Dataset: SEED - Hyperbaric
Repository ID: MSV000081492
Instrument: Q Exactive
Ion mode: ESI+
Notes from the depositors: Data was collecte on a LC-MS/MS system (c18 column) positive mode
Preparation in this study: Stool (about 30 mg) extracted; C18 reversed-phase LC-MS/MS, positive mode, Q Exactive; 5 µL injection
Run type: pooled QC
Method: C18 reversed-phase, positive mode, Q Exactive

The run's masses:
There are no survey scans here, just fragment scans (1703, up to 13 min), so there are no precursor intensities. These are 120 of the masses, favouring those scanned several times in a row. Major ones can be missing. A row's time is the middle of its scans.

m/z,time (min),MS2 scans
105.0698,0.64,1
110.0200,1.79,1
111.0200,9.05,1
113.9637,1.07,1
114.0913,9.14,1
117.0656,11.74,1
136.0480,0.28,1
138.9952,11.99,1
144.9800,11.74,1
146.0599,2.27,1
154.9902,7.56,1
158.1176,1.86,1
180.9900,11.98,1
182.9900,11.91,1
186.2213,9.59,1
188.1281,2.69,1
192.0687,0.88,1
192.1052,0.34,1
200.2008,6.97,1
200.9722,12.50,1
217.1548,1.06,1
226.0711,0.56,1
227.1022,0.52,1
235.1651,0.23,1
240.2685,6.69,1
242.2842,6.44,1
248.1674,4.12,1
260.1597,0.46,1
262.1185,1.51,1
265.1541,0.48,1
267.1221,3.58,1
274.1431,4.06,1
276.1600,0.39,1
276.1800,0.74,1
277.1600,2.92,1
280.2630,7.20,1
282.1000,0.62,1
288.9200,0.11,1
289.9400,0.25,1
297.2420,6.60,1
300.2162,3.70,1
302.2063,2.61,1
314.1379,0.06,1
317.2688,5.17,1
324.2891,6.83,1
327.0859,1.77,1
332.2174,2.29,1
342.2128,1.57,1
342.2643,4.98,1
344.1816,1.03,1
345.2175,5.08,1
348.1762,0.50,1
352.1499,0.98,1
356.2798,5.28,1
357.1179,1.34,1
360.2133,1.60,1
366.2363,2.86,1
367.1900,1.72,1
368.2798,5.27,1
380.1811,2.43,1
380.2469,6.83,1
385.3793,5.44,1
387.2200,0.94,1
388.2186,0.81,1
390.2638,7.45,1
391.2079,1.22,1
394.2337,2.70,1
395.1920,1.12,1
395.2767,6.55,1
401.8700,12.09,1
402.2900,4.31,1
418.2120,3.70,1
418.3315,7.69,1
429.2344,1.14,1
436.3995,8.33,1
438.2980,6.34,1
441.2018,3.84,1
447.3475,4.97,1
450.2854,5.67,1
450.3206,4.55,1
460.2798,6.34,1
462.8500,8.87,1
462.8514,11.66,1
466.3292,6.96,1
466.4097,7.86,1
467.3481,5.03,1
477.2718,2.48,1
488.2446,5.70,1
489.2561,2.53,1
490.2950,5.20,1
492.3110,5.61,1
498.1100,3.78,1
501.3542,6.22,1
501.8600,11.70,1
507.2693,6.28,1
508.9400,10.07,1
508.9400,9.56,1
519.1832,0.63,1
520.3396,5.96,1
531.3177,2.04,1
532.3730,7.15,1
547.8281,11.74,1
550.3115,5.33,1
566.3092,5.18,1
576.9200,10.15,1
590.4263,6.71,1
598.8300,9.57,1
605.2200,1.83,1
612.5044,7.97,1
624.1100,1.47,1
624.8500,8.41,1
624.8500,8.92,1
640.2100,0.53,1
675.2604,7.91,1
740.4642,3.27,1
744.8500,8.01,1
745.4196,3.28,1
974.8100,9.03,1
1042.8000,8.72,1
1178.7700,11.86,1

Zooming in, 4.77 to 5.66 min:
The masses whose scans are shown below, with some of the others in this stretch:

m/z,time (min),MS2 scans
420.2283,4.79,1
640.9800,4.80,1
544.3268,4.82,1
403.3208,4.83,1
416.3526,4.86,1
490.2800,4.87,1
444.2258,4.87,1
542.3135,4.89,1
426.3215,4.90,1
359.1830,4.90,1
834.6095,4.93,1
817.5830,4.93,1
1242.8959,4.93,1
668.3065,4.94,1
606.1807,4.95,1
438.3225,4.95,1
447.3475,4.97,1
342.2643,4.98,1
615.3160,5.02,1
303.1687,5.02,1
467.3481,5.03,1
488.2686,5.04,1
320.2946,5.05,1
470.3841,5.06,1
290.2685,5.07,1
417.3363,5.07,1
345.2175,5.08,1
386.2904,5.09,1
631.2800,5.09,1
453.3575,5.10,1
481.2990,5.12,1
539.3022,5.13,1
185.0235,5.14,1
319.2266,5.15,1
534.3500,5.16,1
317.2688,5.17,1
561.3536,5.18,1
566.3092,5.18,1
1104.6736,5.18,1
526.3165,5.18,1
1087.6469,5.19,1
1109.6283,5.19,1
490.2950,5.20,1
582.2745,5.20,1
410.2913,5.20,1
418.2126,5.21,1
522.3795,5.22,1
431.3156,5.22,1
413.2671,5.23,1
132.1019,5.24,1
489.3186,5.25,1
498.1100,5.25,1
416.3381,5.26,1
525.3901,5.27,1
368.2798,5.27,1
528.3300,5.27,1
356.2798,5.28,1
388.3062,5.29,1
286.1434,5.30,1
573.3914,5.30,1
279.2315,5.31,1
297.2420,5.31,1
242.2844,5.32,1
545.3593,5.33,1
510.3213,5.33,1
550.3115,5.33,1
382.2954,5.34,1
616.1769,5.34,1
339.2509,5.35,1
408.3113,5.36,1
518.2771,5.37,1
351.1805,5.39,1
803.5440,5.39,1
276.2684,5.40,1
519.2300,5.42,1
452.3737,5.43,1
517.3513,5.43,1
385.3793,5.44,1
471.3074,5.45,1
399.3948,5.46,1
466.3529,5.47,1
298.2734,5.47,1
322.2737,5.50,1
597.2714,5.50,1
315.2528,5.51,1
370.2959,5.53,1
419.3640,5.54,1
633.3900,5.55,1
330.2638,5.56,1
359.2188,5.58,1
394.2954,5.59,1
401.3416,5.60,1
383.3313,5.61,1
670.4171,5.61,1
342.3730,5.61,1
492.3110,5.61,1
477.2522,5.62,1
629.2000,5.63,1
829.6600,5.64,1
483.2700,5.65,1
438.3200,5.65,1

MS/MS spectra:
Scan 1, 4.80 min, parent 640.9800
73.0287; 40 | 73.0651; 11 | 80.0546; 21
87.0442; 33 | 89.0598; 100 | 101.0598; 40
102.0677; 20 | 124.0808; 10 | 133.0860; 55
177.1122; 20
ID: Small ions: 133.0860 C6H13O3+, 101.0598 C5H9O2+, 89.0598 C4H9O2+, 87.0442 C4H7O2+, 73.0651 C4H9O+, 73.0287 C3H5O2+. No formula scored well. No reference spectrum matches.

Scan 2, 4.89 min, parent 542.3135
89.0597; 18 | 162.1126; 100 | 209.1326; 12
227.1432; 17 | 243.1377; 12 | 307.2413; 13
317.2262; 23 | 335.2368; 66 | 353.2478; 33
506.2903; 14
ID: Best ion formula, uncertain: C31H44NO7+. (p = 0.69).
Annotated peaks: 506.2903: C31H40NO5+ | 353.2478: C24H33O2+ | 335.2368: C24H31O+ | 317.2262: C24H29+ | 307.2413: C23H31+ | 243.1377: C16H19O2+ | 227.1432: C16H19O+ | 209.1326: C16H17+ | 162.1126: C7H16NO3+
Possible structures for C31H43NO7 [M+H]+ (probability): Cc1ccc(OC(=O)CCC(C)C2CCC3C4C(O)CC5CC(O)CCC5(C)C4CC(=O)C23C)c([N+](=O)[O-])c1 (in silico), p=0.17 | something else, p=0.83

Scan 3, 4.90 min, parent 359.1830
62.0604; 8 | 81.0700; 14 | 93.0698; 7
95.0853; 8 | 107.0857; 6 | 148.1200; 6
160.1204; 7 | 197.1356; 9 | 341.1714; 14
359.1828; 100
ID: Best ion formula, uncertain: C19H28NaO5+. (p = 0.56).
Annotated peaks: 359.1828: precursor | 341.1714: C19H26NaO4+ | 107.0857: C8H11+ | 95.0853: C7H11+ | 93.0698: C7H9+ | 81.0700: C6H9+

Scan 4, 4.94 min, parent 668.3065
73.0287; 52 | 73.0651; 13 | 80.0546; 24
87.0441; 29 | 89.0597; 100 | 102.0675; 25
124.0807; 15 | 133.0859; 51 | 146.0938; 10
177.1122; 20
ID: Small ions: 133.0859 C6H13O3+, 89.0597 C4H9O2+, 87.0441 C4H7O2+, 73.0651 C4H9O+, 73.0287 C3H5O2+. No formula scored well. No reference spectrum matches.

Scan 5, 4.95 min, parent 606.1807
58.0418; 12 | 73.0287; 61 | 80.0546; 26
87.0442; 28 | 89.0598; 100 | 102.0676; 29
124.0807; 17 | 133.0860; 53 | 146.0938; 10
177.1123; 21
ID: Small ions: 133.0860 C6H13O3+, 89.0598 C4H9O2+, 87.0442 C4H7O2+, 73.0287 C3H5O2+. No formula scored well. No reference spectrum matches.

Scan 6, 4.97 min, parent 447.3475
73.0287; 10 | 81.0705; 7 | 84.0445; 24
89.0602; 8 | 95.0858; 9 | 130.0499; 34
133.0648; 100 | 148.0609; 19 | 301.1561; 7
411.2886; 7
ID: Best ion formula, uncertain: C28H47O4+. (p = 0.68).
Annotated peaks: 133.0648: C9H9O+ | 95.0858: C7H11+ | 81.0705: C6H9+ | 73.0287: C3H5O2+

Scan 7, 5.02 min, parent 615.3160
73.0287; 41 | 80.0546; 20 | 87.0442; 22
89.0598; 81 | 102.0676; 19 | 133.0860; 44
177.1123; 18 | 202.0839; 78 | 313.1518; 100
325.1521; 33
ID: [M+Na]+ of C33H44N4O6; best candidate, uncertain: Urobilinogen, CCC1=C(C)C(Cc2[nH]c(Cc3[nH]c(CC4NC(=O)C(C)=C4CC)c(C)c3CCC(=O)O)c(CCC(=O)O)c2C)NC1=O. (p = 0.52). Class: Tetrapyrroles and derivatives.
Annotated peaks: 202.0839: C10H13NNaO2+ | 87.0442: C4H7O2+ | 73.0287: C3H5O2+
Possible structures for C33H44N4O6 [M+Na]+ (probability): Urobilinogen, CCC1=C(C)C(Cc2[nH]c(Cc3[nH]c(CC4NC(=O)C(C)=C4CC)c(C)c3CCC(=O)O)c(CCC(=O)O)c2C)NC1=O, p=0.52 | CCC1=C(C)C(Cc2[nH]c(Cc3[nH]c(CC4NC(=O)C(CC)=C4C)c(C)c3CCC(=O)O)c(CCC(=O)O)c2C)NC1=O, p=0.10 | something else, p=0.38

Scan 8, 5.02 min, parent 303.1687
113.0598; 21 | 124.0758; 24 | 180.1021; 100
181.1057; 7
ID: Small ions: 124.0758 C7H10NO+, 113.0598 C6H9O2+. Formula candidates: C17H23N2O3+, score 0.21. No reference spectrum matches.

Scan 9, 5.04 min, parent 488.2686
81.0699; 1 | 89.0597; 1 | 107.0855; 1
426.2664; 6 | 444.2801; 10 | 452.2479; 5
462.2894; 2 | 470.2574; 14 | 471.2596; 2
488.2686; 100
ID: Neutral losses: H2O to 470.2574, 2 H2O to 452.2479, CO2 to 444.2801. Small ions: 107.0855 C8H11+, 89.0597 C4H9O2+, 81.0699 C6H9+. No formula scored well. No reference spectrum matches.

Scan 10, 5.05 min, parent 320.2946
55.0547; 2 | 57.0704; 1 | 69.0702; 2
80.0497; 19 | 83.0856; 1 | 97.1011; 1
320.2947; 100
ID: C21H38NO+; most likely C21H38NO as [M]+. No structure assigned. (p = 0.85).
Annotated peaks: 320.2947: precursor | 97.1011: C7H13+ | 83.0856: C6H11+ | 80.0497: C5H6N+ | 69.0702: C5H9+ | 57.0704: C4H9+ | 55.0547: C4H7+
Possible structures for C21H38NO [M]+ (probability): 16-pyridin-1-ium-1-ylhexadecan-1-ol, OCCCCCCCCCCCCCCCC[n+]1ccccc1, p=0.16 | something else, p=0.84

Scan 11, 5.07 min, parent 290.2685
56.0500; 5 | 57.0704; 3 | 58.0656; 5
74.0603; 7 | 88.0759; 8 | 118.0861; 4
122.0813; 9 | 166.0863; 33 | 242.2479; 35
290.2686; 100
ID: C16H36NO3+; most likely C16H35NO3 as [M+H]+. No structure assigned. (p = 0.87). Class: Organonitrogen compounds.
Annotated peaks: 290.2686: precursor | 242.2479: C15H32NO+ | 122.0813: C4H12NO3+ | 118.0861: C5H12NO2+ | 88.0759: C4H10NO+ | 74.0603: C3H8NO+ | 58.0656: C3H8N+ | 57.0704: C4H9+ | 56.0500: C3H6N+
Possible structures for C16H35NO3 [M+H]+ (probability): N,N-bis(2-hydroxyethyl)dodecan-1-amine oxide, CCCCCCCCCCCC[N+]([O-])(CCO)CCO, p=0.49 | something else, p=0.51

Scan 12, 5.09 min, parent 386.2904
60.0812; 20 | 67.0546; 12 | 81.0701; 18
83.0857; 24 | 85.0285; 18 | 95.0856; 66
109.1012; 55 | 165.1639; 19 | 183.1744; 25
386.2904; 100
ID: C21H40NO5+; most likely C21H39NO5 as [M+H]+. No structure assigned. (p = 0.84).
Annotated peaks: 386.2904: precursor | 183.1744: C12H23O+ | 165.1639: C12H21+ | 109.1012: C8H13+ | 95.0856: C7H11+ | 85.0285: C4H5O2+ | 83.0857: C6H11+ | 81.0701: C6H9+ | 67.0546: C5H7+ | 60.0812: C3H10N+

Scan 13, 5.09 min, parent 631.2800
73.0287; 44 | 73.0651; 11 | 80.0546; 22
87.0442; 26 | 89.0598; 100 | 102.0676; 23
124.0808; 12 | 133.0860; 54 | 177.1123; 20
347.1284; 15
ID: Small ions: 133.0860 C6H13O3+, 89.0598 C4H9O2+, 87.0442 C4H7O2+, 73.0651 C4H9O+, 73.0287 C3H5O2+. No formula scored well. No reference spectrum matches.

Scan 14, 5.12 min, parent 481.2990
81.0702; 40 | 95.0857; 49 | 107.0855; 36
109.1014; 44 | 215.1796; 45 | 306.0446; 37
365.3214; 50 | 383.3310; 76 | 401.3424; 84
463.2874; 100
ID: C27H45O5S+; most likely C27H48O7S as [M+H-2H2O]+. No structure assigned. (p = 0.92). Class: Steroids and steroid derivatives.
Annotated peaks: 463.2874: C27H43O4S+ | 401.3424: C27H45O2+ | 383.3310: C27H43O+ | 215.1796: C16H23+ | 109.1014: C8H13+ | 107.0855: C8H11+ | 95.0857: C7H11+ | 81.0702: C6H9+
Possible structures for C27H48O7S [M+H-2H2O]+ (probability): CC(CCCC(C)C1CCC2C3C(O)CC4CC(O)CCC4(C)C3CC(O)C12C)COS(=O)(=O)O (in silico), p=0.10 | something else, p=0.90

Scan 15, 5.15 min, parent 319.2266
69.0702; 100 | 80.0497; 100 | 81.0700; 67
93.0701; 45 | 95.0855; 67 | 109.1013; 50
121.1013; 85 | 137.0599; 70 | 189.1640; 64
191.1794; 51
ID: The ion is C20H31O3+. (p = 1.00).
Annotated peaks: 191.1794: C14H23+ | 189.1640: C14H21+ | 137.0599: C8H9O2+ | 121.1013: C9H13+ | 109.1013: C8H13+ | 95.0855: C7H11+ | 93.0701: C7H9+ | 81.0700: C6H9+ | 69.0702: C5H9+

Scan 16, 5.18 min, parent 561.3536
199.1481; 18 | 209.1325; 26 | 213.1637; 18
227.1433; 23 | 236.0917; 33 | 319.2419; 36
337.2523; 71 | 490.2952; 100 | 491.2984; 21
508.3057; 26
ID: C31H49N2O7+; most likely C31H45NO7 as [M+NH4]+. No structure assigned. (p = 0.97).
Annotated peaks: 508.3057: C31H42NO5+ | 490.2952: C31H40NO4+ | 337.2523: C24H33O+ | 319.2419: C24H31+ | 236.0917: C12H14NO4+ | 227.1433: C16H19O+ | 213.1637: C16H21+ | 209.1325: C16H17+ | 199.1481: C15H19+
Possible structures for C31H45NO7 [M+NH4]+ (probability): CC(CCC(=O)Nc1ccc(O)c(C(=O)O)c1)C1CCC2C3C(O)CC4CC(O)CCC4(C)C3CC(O)C12C (in silico), p=0.15 | something else, p=0.85

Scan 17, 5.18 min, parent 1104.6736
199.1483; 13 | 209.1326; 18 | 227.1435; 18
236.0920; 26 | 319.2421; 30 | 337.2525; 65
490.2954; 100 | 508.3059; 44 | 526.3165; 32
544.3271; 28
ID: Comes out with scan 16, and together they fit one molecule, C31H45NO7, as [M+NH4]+ there and [2M+NH4]+ here. So this ion is probably C62H94N3O14+.
Annotated peaks: 508.3059: C31H42NO5+ | 337.2525: C24H33O+ | 319.2421: C24H31+ | 236.0920: C12H14NO4+ | 227.1435: C16H19O+ | 209.1326: C16H17+ | 199.1483: C15H19+

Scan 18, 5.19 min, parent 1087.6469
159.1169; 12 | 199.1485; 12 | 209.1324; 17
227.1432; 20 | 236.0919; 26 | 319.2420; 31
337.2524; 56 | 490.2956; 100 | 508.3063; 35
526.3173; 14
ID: Elutes with scan 16, and together they fit one molecule, C31H45NO7, as [M+NH4]+ there and [2M+H]+ here. The ion is then C62H91N2O14+.
Annotated peaks: 508.3063: C31H42NO5+ | 490.2956: C31H40NO4+ | 337.2524: C24H33O+ | 319.2420: C24H31+ | 236.0919: C12H14NO4+ | 227.1432: C16H19O+ | 209.1324: C16H17+ | 199.1485: C15H19+ | 159.1169: C12H15+
Possible structures for C31H45NO7 [2M+H]+ (probability): CC(CCC(=O)Nc1ccc(O)c(C(=O)O)c1)C1CCC2C3C(O)CC4CC(O)CCC4(C)C3CC(O)C12C (in silico), p=0.14 | something else, p=0.86

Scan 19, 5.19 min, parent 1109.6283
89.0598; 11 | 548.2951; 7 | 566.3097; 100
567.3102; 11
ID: Comes out with scan 16, and together they fit one molecule, C31H45NO7, as [M+NH4]+ there and [2M+Na]+ here. So this ion is probably C62H90N2NaO14+.

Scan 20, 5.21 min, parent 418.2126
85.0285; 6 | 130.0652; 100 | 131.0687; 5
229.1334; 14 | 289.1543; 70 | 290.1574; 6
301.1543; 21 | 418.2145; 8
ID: C25H28N3O3+; most likely C25H27N3O3 as [M+H]+. No structure assigned. (p = 0.89).
Annotated peaks: 418.2145: precursor | 301.1543: C17H21N2O3+ | 289.1543: C16H21N2O3+ | 229.1334: C14H17N2O+ | 130.0652: C9H8N+ | 85.0285: C4H5O2+

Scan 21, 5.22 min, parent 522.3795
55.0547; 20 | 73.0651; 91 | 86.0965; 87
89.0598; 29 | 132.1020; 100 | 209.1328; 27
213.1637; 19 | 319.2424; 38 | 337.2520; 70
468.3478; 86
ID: Leucocholic acid, CC(C)CC(NC(=O)CCC(C)C1CCC2C3C(O)CC4CC(O)CCC4(C)C3CC(O)C12C)C(=O)O or a close isomer (C30H51NO6, [M+H]+). (p = 0.92).
Annotated peaks: 468.3478: C30H46NO3+ | 213.1637: C16H21+ | 209.1328: C16H17+ | 132.1020: C6H14NO2+ | 86.0965: C5H12N+ | 73.0651: C4H9O+ | 55.0547: C4H7+
Possible structures for C30H51NO6 [M+H]+ (probability): Leucocholic acid, CC(C)CC(NC(=O)CCC(C)C1CCC2C3C(O)CC4CC(O)CCC4(C)C3CC(O)C12C)C(=O)O, p=0.08 | Ile-CA, CCC(C)C(NC(=O)CCC(C)C1CCC2C3C(O)CC4CC(O)CCC4(C)C3CC(O)C12C)C(=O)O, p=0.06 | CC(CCC(=O)NCCCCCC(=O)O)C1CCC2C3C(O)CC4CC(O)CCC4(C)C3CC(O)C12C, p=0.06 | CCC(C)C(NC(=O)CCC(C)C1CCC2C3CC(O)C4CC(O)CCC4(C)C3CC(O)C12C)C(=O)O, p=0.03 | COC(=O)C(NC(=O)CCC(C)C1CCC2C3C(O)CC4CC(O)CCC4(C)C3CC(O)C12C)C(C)C, p=0.03 | something else, p=0.74

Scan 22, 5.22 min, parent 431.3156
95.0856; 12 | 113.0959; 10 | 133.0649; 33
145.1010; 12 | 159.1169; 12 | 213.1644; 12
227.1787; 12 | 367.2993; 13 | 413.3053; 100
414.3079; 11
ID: The ion is C27H43O4+. (p = 1.00). Class: Steroids and steroid derivatives.
Annotated peaks: 413.3053: C27H41O3+ | 367.2993: C26H39O+ | 227.1787: C17H23+ | 213.1644: C16H21+ | 159.1169: C12H15+ | 145.1010: C11H13+ | 133.0649: C9H9O+ | 113.0959: C7H13O+ | 95.0856: C7H11+

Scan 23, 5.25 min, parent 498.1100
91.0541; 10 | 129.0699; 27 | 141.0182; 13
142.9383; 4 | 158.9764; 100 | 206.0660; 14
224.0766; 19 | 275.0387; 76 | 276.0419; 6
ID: Best ion formula, uncertain: C23H26Cl2NO7+. (p = 0.59).
Annotated peaks: 275.0387: C16H13Cl2+ | 224.0766: C7H14NO7+ | 206.0660: C7H12NO6+ | 158.9764: C7H5Cl2+ | 142.9383: CClO6+ | 141.0182: C6H5O4+ | 129.0699: C10H9+ | 91.0541: C7H7+
Possible structures for C23H25Cl2NO7 [M+H]+ (probability): CN(OC1OC(C(=O)O)C(O)C(O)C1O)C1CCC(c2ccc(Cl)c(Cl)c2)c2ccccc21, p=0.09 | CON(C1CCC(c2ccc(Cl)c(Cl)c2)c2ccccc21)C1OC(C(=O)O)C(O)C(O)C1O (in silico), p=0.07 | something else, p=0.84

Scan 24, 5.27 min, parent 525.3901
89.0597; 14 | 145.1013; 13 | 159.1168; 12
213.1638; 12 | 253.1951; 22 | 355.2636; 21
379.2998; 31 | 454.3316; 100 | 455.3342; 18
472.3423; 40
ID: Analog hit: trihydroxycholestanoic acid | CC(CCCC(C)C1CCC2C3C(O)CC4CC(O)CCC4(C)C3CC(O)C12C)C(=O)O | [M+NH4]+ | delta +57.0215 | +C2H3NO. 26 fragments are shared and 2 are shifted. Ion C29H53N2O6+, neutral C29H49NO6. The link is tentative.
Annotated peaks: 472.3423: C29H46NO4+ | 454.3316: C29H44NO3+ | 379.2998: C27H39O+ | 253.1951: C19H25+ | 213.1638: C16H21+ | 159.1168: C12H15+ | 145.1013: C11H13+

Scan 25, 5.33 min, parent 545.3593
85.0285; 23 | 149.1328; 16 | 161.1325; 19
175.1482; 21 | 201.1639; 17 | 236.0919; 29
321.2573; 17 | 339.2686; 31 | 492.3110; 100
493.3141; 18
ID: Tentatively CC(CCC(=O)Nc1ccc(O)c(C(=O)O)c1)C1CCC2C3C(O)CC4CC(O)CCC4(C)C3CCC12C or a related isomer (C31H45NO6, [M+NH4]+). (p = 0.51). Class: Steroids and steroid derivatives.
Annotated peaks: 492.3110: C31H42NO4+ | 339.2686: C24H35O+ | 321.2573: C24H33+ | 236.0919: C12H14NO4+ | 201.1639: C15H21+ | 175.1482: C13H19+ | 161.1325: C12H17+ | 149.1328: C11H17+ | 85.0285: C4H5O2+
Possible structures for C31H45NO6 [M+NH4]+ (probability): CC(CCC(=O)Nc1ccc(O)c(C(=O)O)c1)C1CCC2C3C(O)CC4CC(O)CCC4(C)C3CCC12C, p=0.22 | something else, p=0.78

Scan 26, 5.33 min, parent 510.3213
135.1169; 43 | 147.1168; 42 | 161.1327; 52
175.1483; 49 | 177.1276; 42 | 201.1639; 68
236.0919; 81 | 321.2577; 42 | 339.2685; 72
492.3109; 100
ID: Comes out with scan 25, and the two masses fit one molecule, C31H45NO6, as [M+NH4]+ there and [M+H-H2O]+ here. The ion is then C31H44NO5+.
Annotated peaks: 492.3109: C31H42NO4+ | 339.2685: C24H35O+ | 321.2577: C24H33+ | 236.0919: C12H14NO4+ | 201.1639: C15H21+ | 177.1276: C12H17O+ | 175.1483: C13H19+ | 161.1327: C12H17+ | 147.1168: C11H15+ | 135.1169: C10H15+

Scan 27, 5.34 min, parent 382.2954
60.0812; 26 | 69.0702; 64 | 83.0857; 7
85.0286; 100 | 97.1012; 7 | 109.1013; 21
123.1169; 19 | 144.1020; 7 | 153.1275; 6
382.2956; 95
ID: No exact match. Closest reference: CAR 18:2 ([M+H]+ 424.3421), shifted by -42.0470 (-C3H6). 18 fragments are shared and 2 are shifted. Ion C22H40NO4+, neutral C22H39NO4. Most simply C3H6 fewer (shorter chain), position undetermined. The scaffold is a hypothesis.
Annotated peaks: 382.2956: precursor | 144.1020: C7H14NO2+ | 123.1169: C9H15+ | 109.1013: C8H13+ | 97.1012: C7H13+ | 85.0286: C4H5O2+ | 83.0857: C6H11+ | 69.0702: C5H9+ | 60.0812: C3H10N+

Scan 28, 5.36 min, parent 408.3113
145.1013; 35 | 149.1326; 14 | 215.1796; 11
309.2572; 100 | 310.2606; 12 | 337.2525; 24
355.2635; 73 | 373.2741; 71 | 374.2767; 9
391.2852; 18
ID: C24H38O4, [M+NH4]+: 12-Ketolithocholic acid or an isomer (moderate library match). C1CC2(C)C(CCC3C2CC(=O)C2(C)C(C(C)CCC(=O)O)CCC32)CC1O.
Annotated peaks: 391.2852: C24H39O4+ | 373.2741: C24H37O3+ | 355.2635: C24H35O2+ | 337.2525: C24H33O+ | 309.2572: C23H33+ | 215.1796: C16H23+ | 149.1326: C11H17+ | 145.1013: C11H13+

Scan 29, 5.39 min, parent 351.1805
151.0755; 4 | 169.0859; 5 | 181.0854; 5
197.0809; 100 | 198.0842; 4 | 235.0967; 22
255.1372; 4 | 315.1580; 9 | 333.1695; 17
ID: C19H27O6+; most likely C19H26O6 as [M+H]+. No structure assigned. (p = 0.82).
Annotated peaks: 333.1695: C19H25O5+ | 315.1580: C19H23O4+ | 255.1372: C17H19O2+ | 235.0967: C13H15O4+ | 197.0809: C10H13O4+ | 181.0854: C10H13O3+ | 169.0859: C9H13O3+ | 151.0755: C9H11O2+

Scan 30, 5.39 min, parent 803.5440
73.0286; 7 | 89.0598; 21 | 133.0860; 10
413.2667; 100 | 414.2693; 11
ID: Elutes with scan 28, and the two masses fit one molecule, C24H38O4, as [M+NH4]+ there and [2M+Na]+ here. That would make the ion C48H76NaO8+.
Annotated peaks: 413.2667: C24H38NaO4+ | 73.0286: C3H5O2+

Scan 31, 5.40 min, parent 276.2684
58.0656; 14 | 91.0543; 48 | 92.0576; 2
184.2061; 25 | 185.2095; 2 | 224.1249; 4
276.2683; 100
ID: The ion is C19H34N+. (p = 1.00). Class: Benzene and substituted derivatives.
Annotated peaks: 276.2683: precursor | 184.2061: C12H26N+ | 91.0543: C7H7+ | 58.0656: C3H8N+

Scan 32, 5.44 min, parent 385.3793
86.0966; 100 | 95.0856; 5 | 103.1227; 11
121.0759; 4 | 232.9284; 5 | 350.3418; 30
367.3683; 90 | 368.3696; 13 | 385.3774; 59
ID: C23H49N2O2+; most likely C23H48N2O2 as [M+H]+. No structure assigned. (p = 0.98).
Annotated peaks: 385.3774: precursor | 367.3683: C23H47N2O+ | 350.3418: C23H44NO+ | 103.1227: C5H15N2+ | 95.0856: C7H11+ | 86.0966: C5H12N+
Possible structures for C23H48N2O2 [M+H]+ (probability): CCCCCCC(O)CCCCCCCCCCC(=O)NCCCCCN (in silico), p=0.06 | CCCCCCCCC(O)CCCCCCCCC(=O)NCCCCCN (in silico), p=0.03 | CCCCCCCCCCCC(O)CCCCCC(=O)NCCCCCN (in silico), p=0.03 | CCCCCCCCCC(O)CCCCCCCC(=O)NCCCCCN (in silico), p=0.03 | something else, p=0.85

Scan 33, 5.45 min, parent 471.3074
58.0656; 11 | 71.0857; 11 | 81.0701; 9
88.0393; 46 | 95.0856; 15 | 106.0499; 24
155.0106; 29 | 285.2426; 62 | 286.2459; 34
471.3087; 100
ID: C27H44NaO5+; most likely C27H44O5 as [M+Na]+. No structure assigned. (p = 0.91). Class: Steroids and steroid derivatives. Another ion of the same compound would help confirm this.
Annotated peaks: 471.3087: precursor | 285.2426: C17H33O3+ | 95.0856: C7H11+ | 81.0701: C6H9+ | 71.0857: C5H11+

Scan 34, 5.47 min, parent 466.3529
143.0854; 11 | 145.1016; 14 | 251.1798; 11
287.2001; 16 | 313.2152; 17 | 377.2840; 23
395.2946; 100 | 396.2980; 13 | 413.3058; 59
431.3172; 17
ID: Comes out with scan 33, and the two masses fit one molecule, C27H44O5, as [M+Na]+ there and [M+NH4]+ here. That would make the ion C27H48NO5+.
Annotated peaks: 431.3172: C27H43O4+ | 413.3058: C27H41O3+ | 395.2946: C27H39O2+ | 377.2840: C27H37O+ | 251.1798: C19H23+ | 145.1016: C11H13+ | 143.0854: C11H11+

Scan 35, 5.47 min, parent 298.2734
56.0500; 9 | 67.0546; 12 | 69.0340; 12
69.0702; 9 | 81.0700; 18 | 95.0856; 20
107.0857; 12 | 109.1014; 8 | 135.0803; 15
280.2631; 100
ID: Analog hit: SPB 17:1;O2 | [M+H]+ | delta +12.0000 | +C. (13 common, 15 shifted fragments) So [M+H]+ of C18H35NO2. The link is tentative.
Annotated peaks: 280.2631: C18H34NO+ | 109.1014: C8H13+ | 107.0857: C8H11+ | 95.0856: C7H11+ | 81.0700: C6H9+ | 69.0702: C5H9+ | 69.0340: C4H5O+ | 67.0546: C5H7+ | 56.0500: C3H6N+

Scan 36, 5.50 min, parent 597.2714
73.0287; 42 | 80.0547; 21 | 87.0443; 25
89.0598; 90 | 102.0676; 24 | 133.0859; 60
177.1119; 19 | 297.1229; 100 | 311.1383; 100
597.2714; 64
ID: Small ions: 133.0859 C6H13O3+, 89.0598 C4H9O2+, 87.0443 C4H7O2+, 73.0287 C3H5O2+. No formula scored well. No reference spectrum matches.

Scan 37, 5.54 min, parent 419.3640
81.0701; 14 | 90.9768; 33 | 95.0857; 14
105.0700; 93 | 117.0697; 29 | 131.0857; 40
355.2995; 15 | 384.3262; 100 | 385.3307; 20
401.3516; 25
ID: The ion is C26H47N2O2+. (p = 0.99).
Annotated peaks: 401.3516: C26H45N2O+ | 384.3262: C26H42NO+ | 355.2995: C25H39O+ | 131.0857: C10H11+ | 117.0697: C9H9+ | 105.0700: C8H9+ | 95.0857: C7H11+ | 81.0701: C6H9+

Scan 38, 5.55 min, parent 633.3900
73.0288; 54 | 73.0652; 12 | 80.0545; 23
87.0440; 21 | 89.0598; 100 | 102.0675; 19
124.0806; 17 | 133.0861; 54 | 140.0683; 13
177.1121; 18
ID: Small ions: 133.0861 C6H13O3+, 89.0598 C4H9O2+, 87.0440 C4H7O2+, 73.0652 C4H9O+, 73.0288 C3H5O2+. No formula scored well. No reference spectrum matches.

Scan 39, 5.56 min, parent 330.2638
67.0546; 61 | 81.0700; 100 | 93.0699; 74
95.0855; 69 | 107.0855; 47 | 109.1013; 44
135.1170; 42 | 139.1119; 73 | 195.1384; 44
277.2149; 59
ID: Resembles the [M+NH4]+ spectrum of MG 18:2 (m/z 372.3108); the precursor differs by -C3H6. 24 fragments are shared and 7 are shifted. Likely C18H32O4, observed as [M+NH4]+. The scaffold is a hypothesis.
Annotated peaks: 139.1119: C9H15O+ | 135.1170: C10H15+ | 109.1013: C8H13+ | 107.0855: C8H11+ | 95.0855: C7H11+ | 93.0699: C7H9+ | 81.0700: C6H9+ | 67.0546: C5H7+

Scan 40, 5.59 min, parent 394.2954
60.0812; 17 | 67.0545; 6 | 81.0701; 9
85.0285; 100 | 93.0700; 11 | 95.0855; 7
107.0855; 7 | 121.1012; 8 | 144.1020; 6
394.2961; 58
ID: [M+H]+ of CAR 16:3, C23H39NO4 (rule-based lipid annotation).
Annotated peaks: 394.2961: precursor | 144.1020: C7H14NO2+ | 121.1012: C9H13+ | 107.0855: C8H11+ | 95.0855: C7H11+ | 93.0700: C7H9+ | 85.0285: C4H5O2+ | 81.0701: C6H9+ | 67.0545: C5H7+ | 60.0812: C3H10N+

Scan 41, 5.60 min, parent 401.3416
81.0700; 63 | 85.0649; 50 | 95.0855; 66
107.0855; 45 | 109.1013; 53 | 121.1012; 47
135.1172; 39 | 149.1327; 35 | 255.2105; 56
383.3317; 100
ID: [M+H-2H2O]+ of C27H48O4; probably 5beta-cholestane-3alpha,7alpha,12alpha,26-tetrol, CC(CO)CCCC(C)C1CCC2C3C(O)CC4CC(O)CCC4(C)C3CC(O)C12C or a near isomer. (p = 0.76). Class: Steroids and steroid derivatives.
Annotated peaks: 383.3317: C27H43O+ | 255.2105: C19H27+ | 149.1327: C11H17+ | 135.1172: C10H15+ | 121.1012: C9H13+ | 109.1013: C8H13+ | 107.0855: C8H11+ | 95.0855: C7H11+ | 85.0649: C5H9O+ | 81.0700: C6H9+
Possible structures for C27H48O4 [M+H-2H2O]+ (probability): 5beta-cholestane-3alpha,7alpha,12alpha,26-tetrol, CC(CO)CCCC(C)C1CCC2C3C(O)CC4CC(O)CCC4(C)C3CC(O)C12C, p=0.24 | something else, p=0.76

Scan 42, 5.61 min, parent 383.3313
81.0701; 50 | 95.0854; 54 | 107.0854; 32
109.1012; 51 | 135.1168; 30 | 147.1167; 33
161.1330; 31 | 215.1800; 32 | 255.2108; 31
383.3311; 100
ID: The ion is C27H43O+. (p = 0.99).
Annotated peaks: 383.3311: precursor | 255.2108: C19H27+ | 215.1800: C16H23+ | 161.1330: C12H17+ | 147.1167: C11H15+ | 135.1168: C10H15+ | 109.1012: C8H13+ | 107.0854: C8H11+ | 95.0854: C7H11+ | 81.0701: C6H9+

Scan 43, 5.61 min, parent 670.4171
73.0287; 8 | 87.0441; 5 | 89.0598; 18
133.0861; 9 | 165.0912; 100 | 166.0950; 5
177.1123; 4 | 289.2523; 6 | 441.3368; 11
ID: Small ions: 133.0861 C6H13O3+, 89.0598 C4H9O2+, 87.0441 C4H7O2+, 73.0287 C3H5O2+. No formula scored well. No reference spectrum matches.

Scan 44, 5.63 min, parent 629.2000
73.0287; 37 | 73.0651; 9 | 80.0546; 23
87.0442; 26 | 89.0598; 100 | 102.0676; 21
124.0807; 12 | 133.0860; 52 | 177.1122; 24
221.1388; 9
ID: Small ions: 133.0860 C6H13O3+, 89.0598 C4H9O2+, 87.0442 C4H7O2+, 73.0651 C4H9O+, 73.0287 C3H5O2+. Formula candidates: C28H38O14P+, score 0.14. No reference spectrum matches.

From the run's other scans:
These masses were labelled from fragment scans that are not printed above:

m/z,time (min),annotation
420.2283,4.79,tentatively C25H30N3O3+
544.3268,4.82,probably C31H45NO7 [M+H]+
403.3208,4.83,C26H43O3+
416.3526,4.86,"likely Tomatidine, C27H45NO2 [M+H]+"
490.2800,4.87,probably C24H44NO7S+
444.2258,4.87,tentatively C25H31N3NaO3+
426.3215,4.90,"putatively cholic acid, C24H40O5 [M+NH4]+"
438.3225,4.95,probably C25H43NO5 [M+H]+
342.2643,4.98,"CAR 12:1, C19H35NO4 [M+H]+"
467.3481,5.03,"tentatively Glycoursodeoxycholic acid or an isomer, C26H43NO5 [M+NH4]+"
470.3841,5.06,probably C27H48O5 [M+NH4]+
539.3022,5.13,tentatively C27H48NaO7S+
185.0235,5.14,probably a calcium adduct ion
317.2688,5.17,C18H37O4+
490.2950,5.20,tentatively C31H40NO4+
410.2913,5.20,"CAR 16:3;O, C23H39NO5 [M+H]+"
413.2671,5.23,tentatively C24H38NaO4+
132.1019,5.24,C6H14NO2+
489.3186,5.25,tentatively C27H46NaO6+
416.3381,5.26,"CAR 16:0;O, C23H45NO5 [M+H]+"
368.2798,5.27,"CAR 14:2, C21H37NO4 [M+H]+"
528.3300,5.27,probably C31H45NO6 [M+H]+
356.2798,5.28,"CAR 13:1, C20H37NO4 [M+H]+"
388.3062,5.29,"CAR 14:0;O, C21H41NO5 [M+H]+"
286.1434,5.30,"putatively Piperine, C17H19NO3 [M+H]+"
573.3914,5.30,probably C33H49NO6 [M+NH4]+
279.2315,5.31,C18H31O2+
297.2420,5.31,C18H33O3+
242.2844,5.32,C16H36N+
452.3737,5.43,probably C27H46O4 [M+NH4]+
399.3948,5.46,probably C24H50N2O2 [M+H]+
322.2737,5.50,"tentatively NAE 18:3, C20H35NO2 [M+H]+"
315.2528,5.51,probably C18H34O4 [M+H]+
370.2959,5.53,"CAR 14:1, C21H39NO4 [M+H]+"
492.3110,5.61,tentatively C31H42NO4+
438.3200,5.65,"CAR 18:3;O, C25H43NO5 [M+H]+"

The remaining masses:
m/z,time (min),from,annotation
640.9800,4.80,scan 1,unknown
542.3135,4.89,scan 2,tentatively C31H44NO7+
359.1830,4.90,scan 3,tentatively C19H28NaO5+
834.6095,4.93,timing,probably [2M+NH4]+ of the molecule that gives 426.3215 (putatively cholic acid)
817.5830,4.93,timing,probably [2M+H]+ of the molecule that gives 426.3215 (putatively cholic acid)
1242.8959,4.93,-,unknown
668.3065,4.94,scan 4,unknown
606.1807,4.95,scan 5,unknown
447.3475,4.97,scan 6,tentatively C28H47O4+
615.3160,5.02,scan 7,"tentatively Urobilinogen, C33H44N4O6 [M+Na]+"
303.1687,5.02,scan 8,unknown
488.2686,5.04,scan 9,unknown
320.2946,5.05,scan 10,probably C21H38NO [M]+
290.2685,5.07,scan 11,probably C16H35NO3 [M+H]+
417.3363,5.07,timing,probably [M+H-2H2O]+ of the molecule that gives 470.3841 (C27H48O5)
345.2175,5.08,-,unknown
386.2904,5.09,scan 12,probably C21H39NO5 [M+H]+
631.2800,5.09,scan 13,unknown
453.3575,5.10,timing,probably [M+H]+ of the molecule that gives 470.3841 (C27H48O5)
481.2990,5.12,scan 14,probably C27H48O7S [M+H-2H2O]+
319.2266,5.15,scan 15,C20H31O3+
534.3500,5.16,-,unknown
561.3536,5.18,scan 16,probably C31H45NO7 [M+NH4]+
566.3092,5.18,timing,probably [M+Na]+ of the molecule that gives 561.3536 (C31H45NO7)
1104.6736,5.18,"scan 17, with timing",probably [2M+NH4]+ of the molecule that gives 561.3536 (C31H45NO7)
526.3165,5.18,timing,probably [M+H-H2O]+ of the molecule that gives 561.3536 (C31H45NO7)
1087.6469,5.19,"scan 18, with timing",probably [2M+H]+ of the molecule that gives 561.3536 (C31H45NO7)
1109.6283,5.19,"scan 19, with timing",probably [2M+Na]+ of the molecule that gives 561.3536 (C31H45NO7)
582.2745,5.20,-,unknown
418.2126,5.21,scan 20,probably C25H27N3O3 [M+H]+
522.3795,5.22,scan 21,"Leucocholic acid or an isomer, C30H51NO6 [M+H]+"
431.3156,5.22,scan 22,C27H43O4+
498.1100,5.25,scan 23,tentatively C23H26Cl2NO7+
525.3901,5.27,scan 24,probably C29H49NO6 [M+NH4]+
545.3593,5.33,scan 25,"tentatively CC(CCC(=O)Nc1ccc(O)c(C(=O)O)c1)C1CCC2C3C(O)CC4CC(O)CCC4(C)C3CCC12C or an isomer, C31H45NO6 [M+NH4]+"
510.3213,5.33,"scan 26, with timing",probably [M+H-H2O]+ of the molecule that gives 545.3593 (C31H45NO6)
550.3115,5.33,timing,probably [M+Na]+ of the molecule that gives 528.3300 (C31H45NO6)
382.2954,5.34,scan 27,probably C22H39NO4 [M+H]+
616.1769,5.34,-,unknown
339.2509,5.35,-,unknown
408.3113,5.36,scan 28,"tentatively 12-Ketolithocholic acid or an isomer, C24H38O4 [M+NH4]+"
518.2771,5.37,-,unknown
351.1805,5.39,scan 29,probably C19H26O6 [M+H]+
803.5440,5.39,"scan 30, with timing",probably [2M+Na]+ of the molecule that gives 408.3113 (tentatively 12-Ketolithocholic acid or an isomer)
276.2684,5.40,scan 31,C19H34N+
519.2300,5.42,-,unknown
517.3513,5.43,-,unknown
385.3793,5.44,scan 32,probably C23H48N2O2 [M+H]+
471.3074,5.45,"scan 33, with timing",probably [M+Na]+ of the molecule that gives 466.3529 (C27H44O5)
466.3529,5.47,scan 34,probably C27H44O5 [M+NH4]+
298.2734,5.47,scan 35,probably C18H35NO2 [M+H]+
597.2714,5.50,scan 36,unknown
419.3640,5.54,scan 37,C26H47N2O2+
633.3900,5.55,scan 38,unknown
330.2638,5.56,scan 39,probably C18H32O4 [M+NH4]+
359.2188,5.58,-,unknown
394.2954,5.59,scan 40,"CAR 16:3, C23H39NO4 [M+H]+"
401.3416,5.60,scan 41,"likely 5beta-cholestane-3alpha,7alpha,12alpha,26-tetrol or an isomer, C27H48O4 [M+H-2H2O]+"
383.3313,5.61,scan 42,C27H43O+
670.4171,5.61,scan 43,unknown
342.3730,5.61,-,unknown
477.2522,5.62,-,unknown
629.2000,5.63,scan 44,unknown
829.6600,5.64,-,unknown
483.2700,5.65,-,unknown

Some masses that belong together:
- At 4.90 min, 3 masses probably come from one molecule, putatively cholic acid (C24H40O5): 426.3215 [M+NH4]+, 817.5830 [2M+H]+ and 834.6095 [2M+NH4]+.
- At 5.06 min, 3 masses probably come from one molecule, C27H48O5: 470.3841 [M+NH4]+, 453.3575 [M+H]+ and 417.3363 [M+H-2H2O]+.
- At 5.18 min, 6 masses probably come from one molecule, C31H45NO7: 561.3536 [M+NH4]+, 566.3092 [M+Na]+, 526.3165 [M+H-H2O]+, 1087.6469 [2M+H]+, 1109.6283 [2M+Na]+ and 1104.6736 [2M+NH4]+.
- At 5.27 min, 2 masses probably come from one molecule, C31H45NO6: 528.3300 [M+H]+ and 550.3115 [M+Na]+.
- At 5.33 min, 2 masses probably come from one molecule, tentatively CC(CCC(=O)Nc1ccc(O)c(C(=O)O)c1)C1CCC2C3C(O)CC4CC(O)CCC4(C)C3CCC12C or an isomer (C31H45NO6): 545.3593 [M+NH4]+ and 510.3213 [M+H-H2O]+.
- At 5.36 min, 2 masses probably come from one molecule, tentatively 12-Ketolithocholic acid or an isomer (C24H38O4): 408.3113 [M+NH4]+ and 803.5440 [2M+Na]+.
- At 5.47 min, 2 masses probably come from one molecule, C27H44O5: 466.3529 [M+NH4]+ and 471.3074 [M+Na]+.